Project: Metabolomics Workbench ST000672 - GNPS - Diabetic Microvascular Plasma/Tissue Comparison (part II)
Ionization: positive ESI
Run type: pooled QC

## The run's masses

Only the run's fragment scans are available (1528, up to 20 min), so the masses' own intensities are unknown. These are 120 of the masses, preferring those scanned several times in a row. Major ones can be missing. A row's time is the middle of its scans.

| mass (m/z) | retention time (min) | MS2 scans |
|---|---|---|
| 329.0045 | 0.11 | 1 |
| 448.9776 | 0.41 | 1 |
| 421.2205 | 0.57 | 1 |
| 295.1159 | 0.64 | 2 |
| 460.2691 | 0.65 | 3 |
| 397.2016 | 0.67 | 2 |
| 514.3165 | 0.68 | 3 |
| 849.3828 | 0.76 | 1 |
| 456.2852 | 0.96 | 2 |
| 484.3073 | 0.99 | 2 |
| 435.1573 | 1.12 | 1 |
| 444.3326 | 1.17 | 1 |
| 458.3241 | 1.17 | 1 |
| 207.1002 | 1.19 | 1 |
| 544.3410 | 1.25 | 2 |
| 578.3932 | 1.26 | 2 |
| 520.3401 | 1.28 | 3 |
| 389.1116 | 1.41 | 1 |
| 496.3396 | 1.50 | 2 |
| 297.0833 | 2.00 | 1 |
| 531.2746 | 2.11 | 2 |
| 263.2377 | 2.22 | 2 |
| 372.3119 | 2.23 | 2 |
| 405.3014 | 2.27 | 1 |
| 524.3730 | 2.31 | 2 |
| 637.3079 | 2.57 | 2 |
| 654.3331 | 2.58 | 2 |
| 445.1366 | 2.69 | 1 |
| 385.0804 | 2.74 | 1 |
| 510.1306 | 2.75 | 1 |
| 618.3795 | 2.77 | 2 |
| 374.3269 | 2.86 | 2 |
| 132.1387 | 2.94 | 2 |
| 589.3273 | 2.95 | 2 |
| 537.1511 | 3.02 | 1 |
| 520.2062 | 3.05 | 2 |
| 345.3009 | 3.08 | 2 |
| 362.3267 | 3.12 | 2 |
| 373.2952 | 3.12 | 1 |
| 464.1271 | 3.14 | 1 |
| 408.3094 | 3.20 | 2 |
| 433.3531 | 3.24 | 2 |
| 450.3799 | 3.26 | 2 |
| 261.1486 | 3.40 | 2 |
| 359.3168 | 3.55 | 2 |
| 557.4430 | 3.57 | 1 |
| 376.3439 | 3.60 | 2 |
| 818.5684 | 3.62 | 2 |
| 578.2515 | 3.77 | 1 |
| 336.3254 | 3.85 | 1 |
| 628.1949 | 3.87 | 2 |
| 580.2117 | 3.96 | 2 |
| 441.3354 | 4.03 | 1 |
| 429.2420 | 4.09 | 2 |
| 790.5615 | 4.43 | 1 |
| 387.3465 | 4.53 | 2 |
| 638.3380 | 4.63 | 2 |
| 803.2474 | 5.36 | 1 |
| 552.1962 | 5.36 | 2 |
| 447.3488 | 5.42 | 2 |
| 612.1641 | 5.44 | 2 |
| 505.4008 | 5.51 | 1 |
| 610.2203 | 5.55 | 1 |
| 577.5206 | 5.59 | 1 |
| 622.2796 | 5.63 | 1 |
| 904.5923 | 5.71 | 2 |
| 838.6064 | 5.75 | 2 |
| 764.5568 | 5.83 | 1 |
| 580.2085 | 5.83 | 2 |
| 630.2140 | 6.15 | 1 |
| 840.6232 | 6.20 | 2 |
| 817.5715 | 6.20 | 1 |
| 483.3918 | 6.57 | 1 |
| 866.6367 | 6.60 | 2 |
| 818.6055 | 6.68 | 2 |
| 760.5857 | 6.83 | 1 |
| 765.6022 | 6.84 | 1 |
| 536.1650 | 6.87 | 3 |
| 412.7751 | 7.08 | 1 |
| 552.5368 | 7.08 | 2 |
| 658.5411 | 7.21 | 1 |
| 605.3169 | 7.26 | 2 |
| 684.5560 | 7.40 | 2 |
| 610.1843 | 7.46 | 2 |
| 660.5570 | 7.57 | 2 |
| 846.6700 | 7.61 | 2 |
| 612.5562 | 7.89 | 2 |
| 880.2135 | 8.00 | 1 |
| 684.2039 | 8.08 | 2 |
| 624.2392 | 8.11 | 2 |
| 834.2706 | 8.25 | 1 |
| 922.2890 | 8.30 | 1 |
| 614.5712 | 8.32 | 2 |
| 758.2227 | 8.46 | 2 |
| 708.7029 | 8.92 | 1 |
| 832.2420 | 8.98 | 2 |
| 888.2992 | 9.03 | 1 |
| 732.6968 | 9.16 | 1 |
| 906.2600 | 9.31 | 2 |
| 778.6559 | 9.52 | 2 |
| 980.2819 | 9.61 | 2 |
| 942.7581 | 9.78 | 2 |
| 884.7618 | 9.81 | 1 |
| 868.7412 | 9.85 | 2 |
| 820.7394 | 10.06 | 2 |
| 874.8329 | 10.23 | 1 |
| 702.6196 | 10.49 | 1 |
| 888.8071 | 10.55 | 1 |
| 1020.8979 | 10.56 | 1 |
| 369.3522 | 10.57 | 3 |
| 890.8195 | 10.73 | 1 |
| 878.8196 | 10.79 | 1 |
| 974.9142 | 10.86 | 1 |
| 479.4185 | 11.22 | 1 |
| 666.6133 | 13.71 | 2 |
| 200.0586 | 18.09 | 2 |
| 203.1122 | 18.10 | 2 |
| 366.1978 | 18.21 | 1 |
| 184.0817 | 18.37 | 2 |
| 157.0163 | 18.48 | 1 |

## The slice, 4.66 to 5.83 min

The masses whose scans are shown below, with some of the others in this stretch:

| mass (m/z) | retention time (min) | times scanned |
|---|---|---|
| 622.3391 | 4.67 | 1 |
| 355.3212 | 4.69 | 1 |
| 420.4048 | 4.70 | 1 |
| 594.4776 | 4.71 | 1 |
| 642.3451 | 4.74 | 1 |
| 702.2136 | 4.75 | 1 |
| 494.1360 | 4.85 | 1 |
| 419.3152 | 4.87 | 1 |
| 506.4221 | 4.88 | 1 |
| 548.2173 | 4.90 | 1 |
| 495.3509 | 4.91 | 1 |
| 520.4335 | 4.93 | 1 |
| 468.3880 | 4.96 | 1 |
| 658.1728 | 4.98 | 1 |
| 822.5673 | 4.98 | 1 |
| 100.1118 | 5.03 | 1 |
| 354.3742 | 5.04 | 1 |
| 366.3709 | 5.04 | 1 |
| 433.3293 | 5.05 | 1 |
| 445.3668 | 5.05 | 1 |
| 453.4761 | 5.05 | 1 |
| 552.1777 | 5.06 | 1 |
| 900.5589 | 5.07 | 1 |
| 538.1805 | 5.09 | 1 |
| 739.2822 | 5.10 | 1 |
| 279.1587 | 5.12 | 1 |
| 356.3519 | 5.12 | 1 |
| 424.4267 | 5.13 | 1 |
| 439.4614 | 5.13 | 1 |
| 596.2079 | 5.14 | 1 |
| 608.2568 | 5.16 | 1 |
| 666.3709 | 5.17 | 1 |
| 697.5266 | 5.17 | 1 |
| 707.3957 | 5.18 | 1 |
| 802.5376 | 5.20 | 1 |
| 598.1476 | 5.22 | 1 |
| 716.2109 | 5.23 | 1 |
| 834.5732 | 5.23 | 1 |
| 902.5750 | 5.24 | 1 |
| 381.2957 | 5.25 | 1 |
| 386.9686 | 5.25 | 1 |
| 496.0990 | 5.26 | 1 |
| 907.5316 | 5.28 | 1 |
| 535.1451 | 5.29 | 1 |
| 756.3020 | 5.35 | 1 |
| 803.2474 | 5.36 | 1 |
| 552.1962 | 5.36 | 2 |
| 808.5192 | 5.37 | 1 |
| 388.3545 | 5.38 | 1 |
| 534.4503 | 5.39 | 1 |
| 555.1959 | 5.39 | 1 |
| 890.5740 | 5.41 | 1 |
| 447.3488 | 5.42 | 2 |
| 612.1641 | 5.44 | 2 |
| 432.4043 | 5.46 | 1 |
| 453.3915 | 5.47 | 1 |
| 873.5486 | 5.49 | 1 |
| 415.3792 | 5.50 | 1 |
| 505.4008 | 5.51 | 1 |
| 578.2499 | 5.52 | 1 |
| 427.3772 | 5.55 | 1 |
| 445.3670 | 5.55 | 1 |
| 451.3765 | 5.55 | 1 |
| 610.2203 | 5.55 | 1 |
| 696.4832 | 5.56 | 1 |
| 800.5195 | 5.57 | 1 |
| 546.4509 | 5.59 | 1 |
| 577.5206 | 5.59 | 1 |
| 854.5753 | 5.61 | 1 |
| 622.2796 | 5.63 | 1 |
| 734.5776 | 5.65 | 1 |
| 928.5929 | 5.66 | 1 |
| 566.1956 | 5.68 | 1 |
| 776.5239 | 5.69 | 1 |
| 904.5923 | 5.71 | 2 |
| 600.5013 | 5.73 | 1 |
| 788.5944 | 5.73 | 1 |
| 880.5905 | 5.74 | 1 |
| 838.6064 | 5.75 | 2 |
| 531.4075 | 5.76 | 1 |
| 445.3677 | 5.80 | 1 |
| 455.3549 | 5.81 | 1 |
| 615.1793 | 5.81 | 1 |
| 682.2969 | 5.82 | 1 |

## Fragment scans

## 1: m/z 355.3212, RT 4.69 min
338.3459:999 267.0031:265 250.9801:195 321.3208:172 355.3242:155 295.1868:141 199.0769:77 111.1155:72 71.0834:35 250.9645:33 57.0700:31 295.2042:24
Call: Tentative composition C22H43O3+. Another ion of the same compound would help confirm this. Some main peaks are unassigned, so the spectrum may be mixed.

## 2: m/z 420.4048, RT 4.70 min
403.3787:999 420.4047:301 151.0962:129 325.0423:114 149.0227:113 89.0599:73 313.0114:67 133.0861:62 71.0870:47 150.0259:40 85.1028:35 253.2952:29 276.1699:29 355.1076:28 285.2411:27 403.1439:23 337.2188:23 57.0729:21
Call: [M+NH4]+ of C24H50O4; a weak lead is 2-[2-(2-octadecoxyethoxy)ethoxy]ethanol, CCCCCCCCCCCCCCCCCCOCCOCCOCCO or something close to it. Confidence 0.50. Class: Organooxygen compounds.
Structure candidates for C24H50O4 [M+NH4]+, most likely first:
- 40% 2-[2-(2-octadecoxyethoxy)ethoxy]ethanol, CCCCCCCCCCCCCCCCCCOCCOCCOCCO
- 5% CCCC(C)(C)OC(OOCC(C)(C)CC)(OC(C)C(C)CC)C(C)C(C)C
- 3% 2-(2-methoxy-3-octadecoxypropoxy)ethanol, CCCCCCCCCCCCCCCCCCOCC(COCCO)OC
- 52% not listed
Peak assignments:
- 151.0962: C6H15O4+
- 403.3787: C24H51O4+
- 420.4047: precursor

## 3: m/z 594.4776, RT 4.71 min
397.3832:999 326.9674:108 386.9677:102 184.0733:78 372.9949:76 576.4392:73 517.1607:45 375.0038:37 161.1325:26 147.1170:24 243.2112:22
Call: [M+NH4]+ of C35H60O6; a weak lead is Daucosterol, CCC(CCC(C)C1CCC2C3CC=C4CC(OC5OC(CO)C(O)C(O)C5O)CCC4(C)C3CCC12C)C(C)C or something close to it. This scan alone may not settle the call. Confidence 0.64.
Structure candidates for C35H60O6 [M+NH4]+, most likely first:
- 30% Daucosterol, CCC(CCC(C)C1CCC2C3CC=C4CC(OC5OC(CO)C(O)C(O)C5O)CCC4(C)C3CCC12C)C(C)C
- 70% not listed
Peak assignments:
- 397.3832: C29H49+

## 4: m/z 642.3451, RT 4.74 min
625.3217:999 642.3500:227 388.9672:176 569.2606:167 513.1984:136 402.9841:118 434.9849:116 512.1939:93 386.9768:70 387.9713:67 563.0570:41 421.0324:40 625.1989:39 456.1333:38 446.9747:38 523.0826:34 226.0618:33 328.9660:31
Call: Tentative composition C40H44N5O3+. Confidence 0.56.
Peak assignments:
- 569.2606: C36H33N4O3+
- 625.3217: C40H41N4O3+
- 642.3500: precursor

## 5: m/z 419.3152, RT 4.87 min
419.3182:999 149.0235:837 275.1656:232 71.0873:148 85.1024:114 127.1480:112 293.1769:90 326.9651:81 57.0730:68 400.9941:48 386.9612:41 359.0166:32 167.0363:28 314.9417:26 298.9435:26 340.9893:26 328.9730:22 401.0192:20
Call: Tentative composition C26H43O4+. Another ion of the same compound would help confirm this. Confidence 0.59.
Peak assignments:
- 85.1024: C6H13+
- 127.1480: C9H19+
- 149.0235: C8H5O3+
- 275.1656: C17H23O3+
- 293.1769: C17H25O4+
- 419.3182: precursor

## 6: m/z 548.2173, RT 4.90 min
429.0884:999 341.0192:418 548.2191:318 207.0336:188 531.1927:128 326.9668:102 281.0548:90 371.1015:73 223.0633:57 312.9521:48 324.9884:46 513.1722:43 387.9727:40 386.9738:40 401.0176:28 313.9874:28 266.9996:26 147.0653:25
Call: Reads as siloxane background ion. Confidence 0.95.

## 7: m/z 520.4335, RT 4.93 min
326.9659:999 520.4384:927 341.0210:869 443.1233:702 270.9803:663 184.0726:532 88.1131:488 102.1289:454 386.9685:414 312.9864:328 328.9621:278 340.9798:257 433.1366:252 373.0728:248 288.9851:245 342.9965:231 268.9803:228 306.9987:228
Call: By mass alone: 102.1289 C6H16N+, 88.1131 C5H14N+. No confident formula. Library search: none.

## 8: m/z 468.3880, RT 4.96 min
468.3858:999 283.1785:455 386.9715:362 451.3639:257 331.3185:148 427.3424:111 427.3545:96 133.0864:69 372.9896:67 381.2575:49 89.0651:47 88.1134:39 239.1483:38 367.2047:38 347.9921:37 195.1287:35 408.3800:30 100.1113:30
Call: Mass differences fit NH3 to 451.3639. By mass alone: 88.1134 C5H14N+. No confident formula. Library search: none.

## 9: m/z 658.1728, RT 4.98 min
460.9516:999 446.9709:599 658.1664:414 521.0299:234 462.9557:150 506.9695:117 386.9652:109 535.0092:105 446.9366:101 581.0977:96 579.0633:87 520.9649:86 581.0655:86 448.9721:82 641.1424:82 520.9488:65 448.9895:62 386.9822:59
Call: No confident formula. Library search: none.

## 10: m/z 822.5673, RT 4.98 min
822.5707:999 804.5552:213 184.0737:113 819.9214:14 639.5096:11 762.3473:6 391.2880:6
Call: Probably PC 38:6;O, C46H80NO9P, as [M+H]+. Confidence 0.82.
Peak assignments:
- 184.0737: C5H15NO4P+
- 804.5552: C46H79NO8P+
- 822.5707: precursor

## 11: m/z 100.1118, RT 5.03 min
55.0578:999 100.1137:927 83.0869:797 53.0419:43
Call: Ion formula C6H14N+; adduct and structure open. This scan alone may not settle the call.

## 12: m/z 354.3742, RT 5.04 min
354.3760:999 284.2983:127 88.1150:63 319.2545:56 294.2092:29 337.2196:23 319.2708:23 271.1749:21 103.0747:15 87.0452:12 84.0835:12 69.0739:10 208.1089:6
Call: Tentative composition C23H48NO+.

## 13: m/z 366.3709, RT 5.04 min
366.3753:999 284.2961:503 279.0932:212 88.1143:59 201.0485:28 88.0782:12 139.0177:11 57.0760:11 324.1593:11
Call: [M+H]+ of C24H47NO; a weak lead is N-cyclohexyloctadecanamide, CCCCCCCCCCCCCCCCCC(=O)NC1CCCCC1 or something close to it. Confidence 0.51.
Peak assignments:
- 284.2961: C18H38NO+
- 366.3753: precursor

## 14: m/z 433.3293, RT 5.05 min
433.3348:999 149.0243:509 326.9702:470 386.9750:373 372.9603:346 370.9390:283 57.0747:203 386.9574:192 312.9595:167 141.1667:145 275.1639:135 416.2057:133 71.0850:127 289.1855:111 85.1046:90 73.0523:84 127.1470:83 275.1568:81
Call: Ion formula C27H45O4+; adduct and structure open. This scan alone may not settle the call.

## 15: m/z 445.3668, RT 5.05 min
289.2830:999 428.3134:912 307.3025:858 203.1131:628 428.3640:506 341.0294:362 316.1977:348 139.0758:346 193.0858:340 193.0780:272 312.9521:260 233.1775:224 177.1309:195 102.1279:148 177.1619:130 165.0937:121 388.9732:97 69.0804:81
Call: By mass alone: 102.1279 C6H16N+. No confident formula. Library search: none.

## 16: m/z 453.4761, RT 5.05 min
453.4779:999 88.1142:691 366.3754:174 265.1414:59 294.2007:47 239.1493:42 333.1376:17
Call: Tentative composition C29H61N2O+. This scan alone may not settle the call.

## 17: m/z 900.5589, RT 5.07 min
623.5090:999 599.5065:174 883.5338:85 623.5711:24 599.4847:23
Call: Tentative composition C47H83NO13P+. Confidence 0.87. Class: Glycerophospholipids.
Peak assignments:
- 599.5065: C39H67O4+
- 883.5338: C47H80O13P+

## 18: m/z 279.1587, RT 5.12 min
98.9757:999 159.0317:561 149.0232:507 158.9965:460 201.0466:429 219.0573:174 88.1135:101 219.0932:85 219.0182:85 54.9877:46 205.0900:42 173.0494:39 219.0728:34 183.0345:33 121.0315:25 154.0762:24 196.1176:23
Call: Likely calcium adduct ion: CaC10H27N2O4+. Confidence 0.73.

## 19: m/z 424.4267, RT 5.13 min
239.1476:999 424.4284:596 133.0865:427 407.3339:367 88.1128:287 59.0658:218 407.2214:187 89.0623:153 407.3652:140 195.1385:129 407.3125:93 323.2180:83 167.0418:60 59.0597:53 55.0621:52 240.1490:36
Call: By mass alone: 88.1128 C5H14N+, 59.0597 C2H7N2+. No confident formula. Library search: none.

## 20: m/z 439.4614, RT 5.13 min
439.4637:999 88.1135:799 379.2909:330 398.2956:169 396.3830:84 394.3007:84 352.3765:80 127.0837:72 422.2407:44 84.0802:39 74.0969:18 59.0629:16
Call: Ion formula C28H59N2O+; adduct and structure open. This scan alone may not settle the call. Confidence 0.94.
Peak assignments:
- 84.0802: C5H10N+
- 88.1135: C5H14N+
- 439.4637: precursor

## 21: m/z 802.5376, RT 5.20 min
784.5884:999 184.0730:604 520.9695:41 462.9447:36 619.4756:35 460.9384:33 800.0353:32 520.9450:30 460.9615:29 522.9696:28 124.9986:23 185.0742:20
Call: [M+H]+ of PC 38:8, C46H76NO8P (rule-based lipid annotation). Sum composition; the individual chains are not resolved.
Peak assignments:
- 184.0730: C5H15NO4P+

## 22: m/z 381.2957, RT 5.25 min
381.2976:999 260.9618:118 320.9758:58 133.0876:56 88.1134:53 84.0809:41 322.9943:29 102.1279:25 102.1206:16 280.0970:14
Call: By mass alone: 102.1279 C6H16N+, 88.1134 C5H14N+, 84.0809 C5H10N+. Often a marker: 84.0809 (lysine or pipecolate immonium); isomers are possible. No confident formula. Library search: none.

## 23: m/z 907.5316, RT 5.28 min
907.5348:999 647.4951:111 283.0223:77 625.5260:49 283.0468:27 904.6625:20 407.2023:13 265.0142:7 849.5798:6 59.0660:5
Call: Likely formula C47H81O13P ([M+Na]+, ion C47H81NaO13P+). Confidence 0.92. Class: Glycerophospholipids.
Peak assignments:
- 283.0468: C12H11O8+
- 625.5260: C41H69O4+
- 907.5348: precursor

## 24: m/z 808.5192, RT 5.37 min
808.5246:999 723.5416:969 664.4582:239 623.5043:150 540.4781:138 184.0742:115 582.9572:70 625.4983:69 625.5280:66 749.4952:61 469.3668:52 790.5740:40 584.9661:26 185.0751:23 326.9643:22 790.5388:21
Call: Tentative composition C44H75NO10P+. This scan alone may not settle the call.

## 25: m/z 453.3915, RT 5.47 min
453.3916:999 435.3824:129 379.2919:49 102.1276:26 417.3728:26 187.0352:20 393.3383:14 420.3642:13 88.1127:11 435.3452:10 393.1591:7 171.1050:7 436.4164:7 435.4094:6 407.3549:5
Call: Mass differences fit H2O to 435.3824, 2 H2O to 417.3728. By mass alone: 102.1276 C6H16N+, 88.1127 C5H14N+. No confident formula. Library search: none.

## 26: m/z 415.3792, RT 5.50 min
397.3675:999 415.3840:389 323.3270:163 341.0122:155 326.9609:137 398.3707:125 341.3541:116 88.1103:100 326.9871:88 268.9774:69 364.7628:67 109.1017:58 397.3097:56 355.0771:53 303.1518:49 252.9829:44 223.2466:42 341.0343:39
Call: A weak lead: MG 22:0, C25H50O4, [M+H]+. Confidence 0.58.
Peak assignments:
- 109.1017: C8H13+
- 397.3675: C25H49O3+
- 415.3840: precursor

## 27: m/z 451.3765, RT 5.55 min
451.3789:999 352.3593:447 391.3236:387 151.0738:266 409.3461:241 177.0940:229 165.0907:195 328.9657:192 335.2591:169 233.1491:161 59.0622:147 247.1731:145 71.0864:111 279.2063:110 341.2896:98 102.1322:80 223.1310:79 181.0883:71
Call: By mass alone: 71.0864 C5H11+. No confident formula. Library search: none.

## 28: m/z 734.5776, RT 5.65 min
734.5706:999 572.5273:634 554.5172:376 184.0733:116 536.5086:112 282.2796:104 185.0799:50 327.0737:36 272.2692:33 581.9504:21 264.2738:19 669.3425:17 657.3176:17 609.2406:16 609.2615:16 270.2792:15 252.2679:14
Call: Level 3: C40H79NO10 | [M+H]+ | HexCer 34:0;O4 or isomer. Only the total of carbons and double bonds is known. Compound class: hexosylceramide.
Peak assignments:
- 282.2796: C18H36NO+
- 554.5172: C34H68NO4+
- 572.5273: C34H70NO5+

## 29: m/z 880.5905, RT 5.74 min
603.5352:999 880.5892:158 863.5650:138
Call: Likely formula C45H83O13P ([M+NH4]+, ion C45H87NO13P+). Confidence 1.00.
Peak assignments:
- 603.5352: C39H71O4+
- 863.5650: C45H84O13P+
- 880.5892: precursor

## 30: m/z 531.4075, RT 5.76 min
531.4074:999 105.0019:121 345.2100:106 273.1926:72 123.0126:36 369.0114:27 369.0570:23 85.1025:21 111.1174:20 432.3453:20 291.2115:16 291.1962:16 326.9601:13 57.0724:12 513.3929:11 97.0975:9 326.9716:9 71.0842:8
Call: Likely formula C30H58O5S ([M+H]+, ion C30H59O5S+). Confidence 0.90. Class: Carboxylic acids and derivatives.
Structure candidates for C30H58O5S [M+H]+, most likely first:
- 14% CCCCCCCCCCCCOC(=O)CCSCCC(=O)OCCCCCCCCCCCCO (in silico)
- 13% Didodecyl 3,3'-sulphinylbispropionate, CCCCCCCCCCCCOC(=O)CC[S+]([O-])CCC(=O)OCCCCCCCCCCCC
- 8% CCCCCCCCCCCCOC(=O)CCSCCC(=O)OCCCCCCC(O)CCCCC
- 65% not listed
Peak assignments:
- 85.1025: C6H13+
- 105.0019: C3H5O2S+
- 111.1174: C8H15+
- 123.0126: C3H7O3S+
- 291.1962: C18H27O3+
- 345.2100: C18H33O4S+
- 432.3453: C28H48OS+•
- 531.4074: precursor

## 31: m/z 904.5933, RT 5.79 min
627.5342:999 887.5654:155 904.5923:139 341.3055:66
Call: Likely formula C47H83O13P ([M+NH4]+, ion C47H87NO13P+). Confidence 0.99. Class: Glycerophospholipids.
Peak assignments:
- 341.3055: C21H41O3+
- 627.5342: C41H71O4+
- 887.5654: C47H84O13P+
- 904.5923: precursor

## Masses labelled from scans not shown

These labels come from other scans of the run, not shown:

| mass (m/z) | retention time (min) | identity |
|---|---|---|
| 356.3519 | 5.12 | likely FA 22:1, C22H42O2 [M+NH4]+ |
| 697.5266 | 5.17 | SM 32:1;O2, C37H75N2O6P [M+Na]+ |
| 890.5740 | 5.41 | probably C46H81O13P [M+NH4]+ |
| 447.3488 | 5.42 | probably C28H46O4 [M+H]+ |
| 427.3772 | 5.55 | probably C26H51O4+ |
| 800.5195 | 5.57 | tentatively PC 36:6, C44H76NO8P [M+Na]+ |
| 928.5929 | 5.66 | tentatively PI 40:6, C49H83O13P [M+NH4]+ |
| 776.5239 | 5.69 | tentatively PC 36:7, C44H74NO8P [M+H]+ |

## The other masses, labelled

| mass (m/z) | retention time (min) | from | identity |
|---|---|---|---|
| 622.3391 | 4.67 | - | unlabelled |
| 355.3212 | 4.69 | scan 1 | tentatively C22H43O3+ (the spectrum may be mixed) |
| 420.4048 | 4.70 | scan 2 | tentatively 2-[2-(2-octadecoxyethoxy)ethoxy]ethanol or an isomer, C24H50O4 [M+NH4]+, usually a lab contaminant |
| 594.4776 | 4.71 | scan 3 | tentatively Daucosterol or an isomer, C35H60O6 [M+NH4]+ |
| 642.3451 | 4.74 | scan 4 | tentatively C40H44N5O3+ |
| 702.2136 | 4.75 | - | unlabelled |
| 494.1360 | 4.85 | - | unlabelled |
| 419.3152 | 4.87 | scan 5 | tentatively C26H43O4+ |
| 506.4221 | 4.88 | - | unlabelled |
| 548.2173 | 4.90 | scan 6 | probably a siloxane background ion |
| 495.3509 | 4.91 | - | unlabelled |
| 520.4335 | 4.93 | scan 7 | unlabelled |
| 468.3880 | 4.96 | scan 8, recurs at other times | unlabelled (perhaps background, or a peak's tail) |
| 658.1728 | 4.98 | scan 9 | unlabelled |
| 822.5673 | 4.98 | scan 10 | likely PC 38:6;O, C46H80NO9P [M+H]+ |
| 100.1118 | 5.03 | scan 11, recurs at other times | probably C6H14N+ (perhaps background, or a peak's tail) |
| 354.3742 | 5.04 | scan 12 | tentatively C23H48NO+ |
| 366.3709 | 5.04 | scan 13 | tentatively N-cyclohexyloctadecanamide or an isomer, C24H47NO [M+H]+, usually a lab contaminant |
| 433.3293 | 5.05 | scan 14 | probably C27H45O4+ |
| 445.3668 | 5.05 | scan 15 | unlabelled |
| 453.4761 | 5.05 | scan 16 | tentatively C29H61N2O+ |
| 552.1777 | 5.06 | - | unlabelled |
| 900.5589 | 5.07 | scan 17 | tentatively C47H83NO13P+ |
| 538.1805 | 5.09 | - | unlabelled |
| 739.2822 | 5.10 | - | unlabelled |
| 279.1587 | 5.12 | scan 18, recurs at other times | probably a calcium adduct ion (perhaps background, or a peak's tail) |
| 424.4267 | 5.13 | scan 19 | unlabelled |
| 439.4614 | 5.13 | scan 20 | probably C28H59N2O+ |
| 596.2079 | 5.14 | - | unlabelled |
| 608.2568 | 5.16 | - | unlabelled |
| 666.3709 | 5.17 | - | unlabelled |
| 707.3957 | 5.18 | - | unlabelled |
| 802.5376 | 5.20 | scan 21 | PC 38:8, C46H76NO8P [M+H]+ |
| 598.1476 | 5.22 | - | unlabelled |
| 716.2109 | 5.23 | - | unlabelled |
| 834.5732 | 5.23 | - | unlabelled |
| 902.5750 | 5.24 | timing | probably [M+NH4]+ of the molecule that gives 907.5316 (C47H81O13P) |
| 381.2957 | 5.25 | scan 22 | unlabelled |
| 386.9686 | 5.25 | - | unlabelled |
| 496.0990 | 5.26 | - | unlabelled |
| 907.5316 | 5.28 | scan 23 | probably C47H81O13P [M+Na]+ |
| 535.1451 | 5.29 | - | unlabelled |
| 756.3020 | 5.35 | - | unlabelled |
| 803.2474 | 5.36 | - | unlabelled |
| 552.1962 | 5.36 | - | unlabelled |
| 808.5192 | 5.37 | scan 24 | tentatively C44H75NO10P+ |
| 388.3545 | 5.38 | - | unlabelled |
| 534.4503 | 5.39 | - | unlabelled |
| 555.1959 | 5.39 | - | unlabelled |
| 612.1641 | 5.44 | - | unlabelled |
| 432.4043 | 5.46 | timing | probably [M+NH4]+ of the molecule that gives 415.3792 (tentatively MG 22:0) |
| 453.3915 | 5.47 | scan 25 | unlabelled |
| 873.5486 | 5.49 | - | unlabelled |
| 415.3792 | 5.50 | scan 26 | tentatively MG 22:0, C25H50O4 [M+H]+ |
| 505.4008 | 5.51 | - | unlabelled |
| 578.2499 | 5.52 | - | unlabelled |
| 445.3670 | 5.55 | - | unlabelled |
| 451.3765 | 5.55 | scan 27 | unlabelled |
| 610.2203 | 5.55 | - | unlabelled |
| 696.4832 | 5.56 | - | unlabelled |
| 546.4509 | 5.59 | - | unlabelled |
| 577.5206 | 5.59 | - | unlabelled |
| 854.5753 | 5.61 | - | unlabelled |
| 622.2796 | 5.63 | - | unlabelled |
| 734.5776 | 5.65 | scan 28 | tentatively HexCer 34:0;O4 or an isomer, C40H79NO10 [M+H]+ |
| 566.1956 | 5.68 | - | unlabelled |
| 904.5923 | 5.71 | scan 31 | probably C47H83O13P [M+NH4]+ |
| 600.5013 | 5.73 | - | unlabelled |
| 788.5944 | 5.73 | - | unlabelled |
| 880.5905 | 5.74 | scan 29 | probably C45H83O13P [M+NH4]+ |
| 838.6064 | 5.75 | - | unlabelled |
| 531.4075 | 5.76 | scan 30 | probably C30H58O5S [M+H]+ |
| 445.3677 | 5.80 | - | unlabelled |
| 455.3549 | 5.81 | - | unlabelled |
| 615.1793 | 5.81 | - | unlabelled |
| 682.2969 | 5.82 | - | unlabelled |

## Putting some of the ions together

- At 5.28 min, 2 masses probably come from one molecule, C47H81O13P: 907.5316 [M+Na]+ and 902.5750 [M+NH4]+.
- At 5.50 min, 2 masses probably come from one molecule, tentatively MG 22:0 (C25H50O4): 415.3792 [M+H]+ and 432.4043 [M+NH4]+.